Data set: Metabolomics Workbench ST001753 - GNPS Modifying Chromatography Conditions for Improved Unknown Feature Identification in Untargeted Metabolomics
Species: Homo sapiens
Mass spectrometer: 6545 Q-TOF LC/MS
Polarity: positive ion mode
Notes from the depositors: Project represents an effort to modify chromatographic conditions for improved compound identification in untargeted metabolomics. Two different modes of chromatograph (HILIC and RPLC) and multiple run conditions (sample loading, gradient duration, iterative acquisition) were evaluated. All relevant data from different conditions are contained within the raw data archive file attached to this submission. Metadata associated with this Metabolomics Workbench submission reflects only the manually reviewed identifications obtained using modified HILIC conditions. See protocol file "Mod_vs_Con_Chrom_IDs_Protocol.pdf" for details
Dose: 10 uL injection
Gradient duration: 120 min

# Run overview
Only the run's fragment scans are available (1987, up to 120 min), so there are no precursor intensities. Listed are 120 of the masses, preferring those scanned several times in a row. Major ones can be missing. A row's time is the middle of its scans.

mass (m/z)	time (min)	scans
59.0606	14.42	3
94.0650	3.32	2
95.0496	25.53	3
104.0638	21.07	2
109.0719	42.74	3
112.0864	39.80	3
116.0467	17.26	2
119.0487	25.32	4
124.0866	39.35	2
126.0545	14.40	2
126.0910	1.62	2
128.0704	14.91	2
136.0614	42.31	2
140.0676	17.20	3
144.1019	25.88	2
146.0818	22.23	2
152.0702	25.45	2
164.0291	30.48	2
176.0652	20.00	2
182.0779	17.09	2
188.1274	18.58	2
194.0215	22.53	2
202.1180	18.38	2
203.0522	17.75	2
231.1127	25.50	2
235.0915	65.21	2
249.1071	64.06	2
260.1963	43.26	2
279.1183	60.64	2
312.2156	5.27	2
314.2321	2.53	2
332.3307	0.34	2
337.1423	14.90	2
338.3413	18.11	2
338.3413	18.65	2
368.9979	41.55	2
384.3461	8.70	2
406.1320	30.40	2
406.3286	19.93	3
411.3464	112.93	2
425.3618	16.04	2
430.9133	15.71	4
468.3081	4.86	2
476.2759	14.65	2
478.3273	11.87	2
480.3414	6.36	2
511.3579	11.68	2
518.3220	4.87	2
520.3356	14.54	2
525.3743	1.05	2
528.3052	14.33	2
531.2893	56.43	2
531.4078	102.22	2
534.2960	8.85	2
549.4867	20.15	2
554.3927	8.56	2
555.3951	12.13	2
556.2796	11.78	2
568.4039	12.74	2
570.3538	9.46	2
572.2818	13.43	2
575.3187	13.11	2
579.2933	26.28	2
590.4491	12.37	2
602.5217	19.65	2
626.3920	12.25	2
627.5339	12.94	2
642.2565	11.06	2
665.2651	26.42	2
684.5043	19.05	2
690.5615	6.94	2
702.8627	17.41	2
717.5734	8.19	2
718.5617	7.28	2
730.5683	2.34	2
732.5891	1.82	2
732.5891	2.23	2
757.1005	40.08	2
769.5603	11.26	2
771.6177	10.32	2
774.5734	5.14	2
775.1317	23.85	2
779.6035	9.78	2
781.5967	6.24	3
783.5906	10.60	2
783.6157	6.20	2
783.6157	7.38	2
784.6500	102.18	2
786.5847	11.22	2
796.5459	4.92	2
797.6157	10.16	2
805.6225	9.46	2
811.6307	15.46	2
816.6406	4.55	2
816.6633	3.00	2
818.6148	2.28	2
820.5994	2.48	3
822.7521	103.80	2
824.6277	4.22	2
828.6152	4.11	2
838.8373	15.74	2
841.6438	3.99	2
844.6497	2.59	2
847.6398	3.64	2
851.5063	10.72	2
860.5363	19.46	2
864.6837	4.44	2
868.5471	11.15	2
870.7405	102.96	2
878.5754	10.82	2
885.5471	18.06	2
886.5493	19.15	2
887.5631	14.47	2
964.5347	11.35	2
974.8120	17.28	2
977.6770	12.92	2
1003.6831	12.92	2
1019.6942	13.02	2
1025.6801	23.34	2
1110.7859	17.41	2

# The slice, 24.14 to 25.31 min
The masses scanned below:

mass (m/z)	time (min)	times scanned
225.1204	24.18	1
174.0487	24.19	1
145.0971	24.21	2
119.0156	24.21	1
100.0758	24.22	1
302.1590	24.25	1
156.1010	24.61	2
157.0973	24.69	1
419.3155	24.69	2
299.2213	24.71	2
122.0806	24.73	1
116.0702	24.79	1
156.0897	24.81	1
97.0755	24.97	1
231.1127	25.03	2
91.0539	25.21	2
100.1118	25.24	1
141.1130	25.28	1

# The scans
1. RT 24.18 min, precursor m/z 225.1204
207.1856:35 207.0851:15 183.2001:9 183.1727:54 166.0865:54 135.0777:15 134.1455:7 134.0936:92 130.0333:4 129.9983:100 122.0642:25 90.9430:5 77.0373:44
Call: Ion formula C9H18N2NaO3+; adduct and structure open. This ion alone may not settle the call.

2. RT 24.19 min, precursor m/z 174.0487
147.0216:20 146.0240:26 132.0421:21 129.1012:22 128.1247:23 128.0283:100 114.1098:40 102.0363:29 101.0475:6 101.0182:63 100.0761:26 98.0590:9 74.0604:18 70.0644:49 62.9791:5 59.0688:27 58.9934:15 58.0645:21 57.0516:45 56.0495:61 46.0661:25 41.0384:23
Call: Formula: undetermined. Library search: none.

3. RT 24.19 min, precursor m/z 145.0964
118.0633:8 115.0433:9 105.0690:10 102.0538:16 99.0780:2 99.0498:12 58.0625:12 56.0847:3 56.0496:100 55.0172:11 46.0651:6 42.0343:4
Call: Likely formula C6H12N2O2 ([M+H]+, ion C6H13N2O2+).
Assigned peaks: 46.0651 C2H8N+ (loss of C4H5NO2) | 55.0172 C3H3O+ (loss of C3H10N2O) | 56.0496 C3H6N+ (loss of C3H7NO2) | 102.0538 C4H8NO2+ (loss of C2H5N)

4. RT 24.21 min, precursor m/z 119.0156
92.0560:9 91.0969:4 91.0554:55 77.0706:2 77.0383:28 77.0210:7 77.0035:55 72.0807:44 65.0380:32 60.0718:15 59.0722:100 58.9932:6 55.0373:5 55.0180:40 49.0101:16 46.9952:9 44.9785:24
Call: Fragments with one fitting formula: 55.0180 C3H3O+. Formula: undetermined. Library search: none.

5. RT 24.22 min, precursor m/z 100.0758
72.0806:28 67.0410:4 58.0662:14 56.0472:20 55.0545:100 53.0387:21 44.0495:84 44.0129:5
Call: Likely formula C5H9NO ([M+H]+, ion C5H10NO+).
Assigned peaks: 44.0129 CH2NO+ (loss of C4H8) | 44.0495 C2H6N+ (loss of C3H4O) | 53.0387 C4H5+ (loss of CH5NO) | 55.0545 C4H7+ (loss of CH3NO) | 58.0662 C3H8N+ (loss of C2H2O) | 72.0806 C4H10N+ (loss of CO)

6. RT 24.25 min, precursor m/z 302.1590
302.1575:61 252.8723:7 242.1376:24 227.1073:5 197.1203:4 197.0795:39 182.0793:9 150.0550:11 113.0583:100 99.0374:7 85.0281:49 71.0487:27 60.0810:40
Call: Level 3: CAR 7:2;O2 | C14H23NO6 | [M+H]+.
Assigned peaks: 60.0810 C3H10N+ | 71.0487 C4H7O+ | 85.0281 C4H5O2+ | 150.0550 C8H8NO2+ | 197.0795 C10H13O4+ (loss of C4H11NO2) | 242.1376 C12H20NO4+ (loss of C2H4O2) | 302.1575 precursor

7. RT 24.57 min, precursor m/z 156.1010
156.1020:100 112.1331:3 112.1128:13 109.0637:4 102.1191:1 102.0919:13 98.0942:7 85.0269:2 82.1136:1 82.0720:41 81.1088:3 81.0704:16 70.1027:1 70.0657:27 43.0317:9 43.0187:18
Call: Likely formula C8H13NO2 ([M+H]+, ion C8H14NO2+).
Assigned peaks: 43.0187 C2H3O+ (loss of C6H11NO) | 70.0657 C4H8N+ (loss of C4H6O2) | 81.0704 C6H9+ (loss of C2H5NO2) | 102.0919 C5H12NO+ (loss of C3H2O) | 109.0637 C7H9O+ (loss of CH5NO) | 112.1128 C7H14N+ (loss of CO2) | 156.1020 precursor

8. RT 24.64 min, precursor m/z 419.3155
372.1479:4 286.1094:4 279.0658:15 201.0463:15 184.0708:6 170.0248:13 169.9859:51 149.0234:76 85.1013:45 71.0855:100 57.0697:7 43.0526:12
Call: Ion formula probably C26H43O4+. This spectrum alone may not be enough to confirm it.
Candidates for C26H42O4 [M+H]+, with the chance of each: 0.19 Diisononyl phthalate, CC(C)CCCCCCOC(=O)c1ccccc1C(=O)OCCCCCCC(C)C | 0.15 Maxacalcitol, C=C1C(=CC=C2CCCC3(C)C2CCC3C(C)OCCC(C)(C)O)CC(O)CC1O | 0.06 Bis(3,5,5-trimethylhexyl) phthalate, CC(CCOC(=O)c1ccccc1C(=O)OCCC(C)CC(C)(C)C)CC(C)(C)C | 0.04 Dinonyl phthalate, CCCCCCCCCOC(=O)c1ccccc1C(=O)OCCCCCCCCC | 0.56 something else
Assigned peaks: 57.0697 C4H9+ | 71.0855 C5H11+ | 85.1013 C6H13+ | 149.0234 C8H5O3+

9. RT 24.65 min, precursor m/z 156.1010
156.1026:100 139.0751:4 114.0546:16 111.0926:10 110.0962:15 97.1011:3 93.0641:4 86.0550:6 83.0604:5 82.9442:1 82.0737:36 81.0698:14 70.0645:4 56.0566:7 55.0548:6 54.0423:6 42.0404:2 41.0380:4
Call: Ion formula C8H14NO2+; adduct and structure open.

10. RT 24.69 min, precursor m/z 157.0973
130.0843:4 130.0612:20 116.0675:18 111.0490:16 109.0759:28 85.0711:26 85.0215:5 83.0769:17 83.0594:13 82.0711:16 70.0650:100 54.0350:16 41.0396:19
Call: Likely formula C7H12N2O2 ([M+H]+, ion C7H13N2O2+).
Candidates for C7H12N2O2 [M+H]+, with the chance of each: 0.24 methyl 4,5,6,7-tetrahydro-1H-1,3-diazepine-7-carboxylate, COC(=O)C1CCCN=CN1 | 0.76 something else
Assigned peaks: 41.0396 C3H5+ (loss of C4H8N2O2) | 70.0650 C4H8N+ (loss of C3H5NO2) | 83.0594 C4H7N2+ (loss of C3H6O2) | 109.0759 C6H9N2+ (loss of CH4O2)

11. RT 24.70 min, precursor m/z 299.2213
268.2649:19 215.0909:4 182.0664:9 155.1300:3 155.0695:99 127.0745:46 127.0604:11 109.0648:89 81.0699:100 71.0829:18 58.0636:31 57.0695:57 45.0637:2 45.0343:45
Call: Likely formula C17H30O4 ([M+H]+, ion C17H31O4+).
Candidates for C17H30O4 [M+H]+, with the chance of each: 0.07 2-(7-methyloctoxycarbonyl)cyclohexane-1-carboxylic acid, CC(C)CCCCCCOC(=O)C1CCCCC1C(=O)O (in silico) | 0.05 Mono-isononyl-cyclohexane-1,2-dicarboxylate, CCCCC(C)CCCOC(=O)C1CCCCC1C(=O)O | 0.88 something else
Assigned peaks: 45.0343 C2H5O+ | 57.0695 C4H9+ | 81.0699 C6H9+ | 109.0648 C7H9O+ (loss of C10H22O3) | 127.0745 C7H11O2+ (loss of C10H20O2) | 155.0695 C8H11O3+ (loss of C9H20O)

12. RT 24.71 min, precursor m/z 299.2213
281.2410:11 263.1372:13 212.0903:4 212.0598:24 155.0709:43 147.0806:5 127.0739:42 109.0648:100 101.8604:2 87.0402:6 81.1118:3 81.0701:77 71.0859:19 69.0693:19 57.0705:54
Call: Likely formula C17H30O4 ([M+H]+, ion C17H31O4+).
Candidates for C17H30O4 [M+H]+, with the chance of each: 0.07 2-(7-methyloctoxycarbonyl)cyclohexane-1-carboxylic acid, CC(C)CCCCCCOC(=O)C1CCCCC1C(=O)O (in silico) | 0.05 Mono-isononyl-cyclohexane-1,2-dicarboxylate, CCCCC(C)CCCOC(=O)C1CCCCC1C(=O)O | 0.88 something else
Assigned peaks: 57.0705 C4H9+ | 69.0693 C5H9+ | 71.0859 C5H11+ | 81.0701 C6H9+ | 109.0648 C7H9O+ (loss of C10H22O3) | 147.0806 C10H11O+ | 155.0709 C8H11O3+ (loss of C9H20O)

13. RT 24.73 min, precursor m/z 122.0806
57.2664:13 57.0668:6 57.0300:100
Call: Ion formula probably C4H12NO3+. Possibly formed in the source. Much of the strong signal is not assigned to this ion.

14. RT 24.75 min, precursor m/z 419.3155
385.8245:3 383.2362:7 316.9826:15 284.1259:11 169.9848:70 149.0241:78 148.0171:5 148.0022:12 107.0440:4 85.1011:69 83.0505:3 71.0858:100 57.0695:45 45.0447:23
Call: Fragments with one fitting formula: 85.1011 C6H13+, 71.0858 C5H11+, 57.0695 C4H9+. Formula: undetermined. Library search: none.

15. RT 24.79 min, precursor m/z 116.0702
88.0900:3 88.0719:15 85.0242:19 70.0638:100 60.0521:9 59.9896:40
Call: Ion formula C5H10NO2+; adduct and structure open. A better scan would help confirm this.

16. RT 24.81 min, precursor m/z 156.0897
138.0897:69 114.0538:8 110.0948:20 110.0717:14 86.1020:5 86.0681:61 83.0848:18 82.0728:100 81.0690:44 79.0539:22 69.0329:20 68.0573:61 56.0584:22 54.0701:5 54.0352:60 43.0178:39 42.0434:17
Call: Fragments with one fitting formula: 83.0848 C6H11+, 79.0539 C6H7+. Formula: undetermined. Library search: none.

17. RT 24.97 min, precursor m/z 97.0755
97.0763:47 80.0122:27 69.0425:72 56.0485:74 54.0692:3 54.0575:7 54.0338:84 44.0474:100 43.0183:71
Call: Ion formula probably C5H9N2+. Much of the strong signal is not assigned to this ion.

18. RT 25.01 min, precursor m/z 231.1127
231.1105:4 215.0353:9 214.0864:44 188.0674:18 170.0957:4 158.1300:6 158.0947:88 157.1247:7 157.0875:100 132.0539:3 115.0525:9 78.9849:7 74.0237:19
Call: Precursor loses NH3 to 214.0864. Fragments with one fitting formula: 74.0237 C2H4NO2+. Formula: undetermined. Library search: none.

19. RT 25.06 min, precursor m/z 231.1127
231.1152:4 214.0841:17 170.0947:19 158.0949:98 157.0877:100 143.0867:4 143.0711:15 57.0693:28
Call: Fragments with one fitting formula: 57.0693 C4H9+. Formula: undetermined. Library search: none.

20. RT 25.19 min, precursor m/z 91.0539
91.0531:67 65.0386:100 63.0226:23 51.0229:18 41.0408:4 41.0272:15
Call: Ion formula C7H7+; adduct and structure open.
Assigned peaks: 51.0229 C4H3+ (loss of C3H4) | 63.0226 C5H3+ (loss of C2H4) | 65.0386 C5H5+ (loss of C2H2)

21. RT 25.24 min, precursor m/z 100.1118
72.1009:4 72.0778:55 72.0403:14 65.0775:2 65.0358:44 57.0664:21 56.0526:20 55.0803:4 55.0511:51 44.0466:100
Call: Ion formula C6H14N+; adduct and structure open. A better scan would help confirm this. Much of the strong signal is not assigned to this ion.

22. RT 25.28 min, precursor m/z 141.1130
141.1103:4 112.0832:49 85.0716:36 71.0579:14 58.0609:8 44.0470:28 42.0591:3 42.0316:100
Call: Ion formula probably C6H13N4+. This ion alone may not settle the call. Much of the strong signal is not assigned to this ion.

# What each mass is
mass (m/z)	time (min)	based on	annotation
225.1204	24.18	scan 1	probably C9H18N2NaO3+
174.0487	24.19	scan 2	unassigned
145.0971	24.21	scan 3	probably C6H12N2O2 [M+H]+
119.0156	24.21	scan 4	unassigned
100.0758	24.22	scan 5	probably C5H9NO [M+H]+
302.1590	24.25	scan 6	CAR 7:2;O2, C14H23NO6 [M+H]+
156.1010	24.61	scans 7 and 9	probably C8H13NO2 [M+H]+
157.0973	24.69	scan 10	probably C7H12N2O2 [M+H]+
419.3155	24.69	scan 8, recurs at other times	tentatively C26H43O4+ (perhaps background, or a peak's tail)
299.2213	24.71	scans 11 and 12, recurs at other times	probably C17H30O4 [M+H]+ (perhaps background, or a peak's tail)
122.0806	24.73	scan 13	tentatively C4H12NO3+ (the spectrum may be mixed)
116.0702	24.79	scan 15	probably C5H10NO2+
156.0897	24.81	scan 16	unassigned
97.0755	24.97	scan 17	tentatively C5H9N2+ (the spectrum may be mixed)
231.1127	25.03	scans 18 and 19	unassigned
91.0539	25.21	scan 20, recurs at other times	C7H7+ (perhaps background, or a peak's tail)
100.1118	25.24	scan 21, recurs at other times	probably C6H14N+ (the spectrum may be mixed) (perhaps background, or a peak's tail)
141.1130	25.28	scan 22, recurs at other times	tentatively C6H13N4+ (the spectrum may be mixed) (perhaps background, or a peak's tail)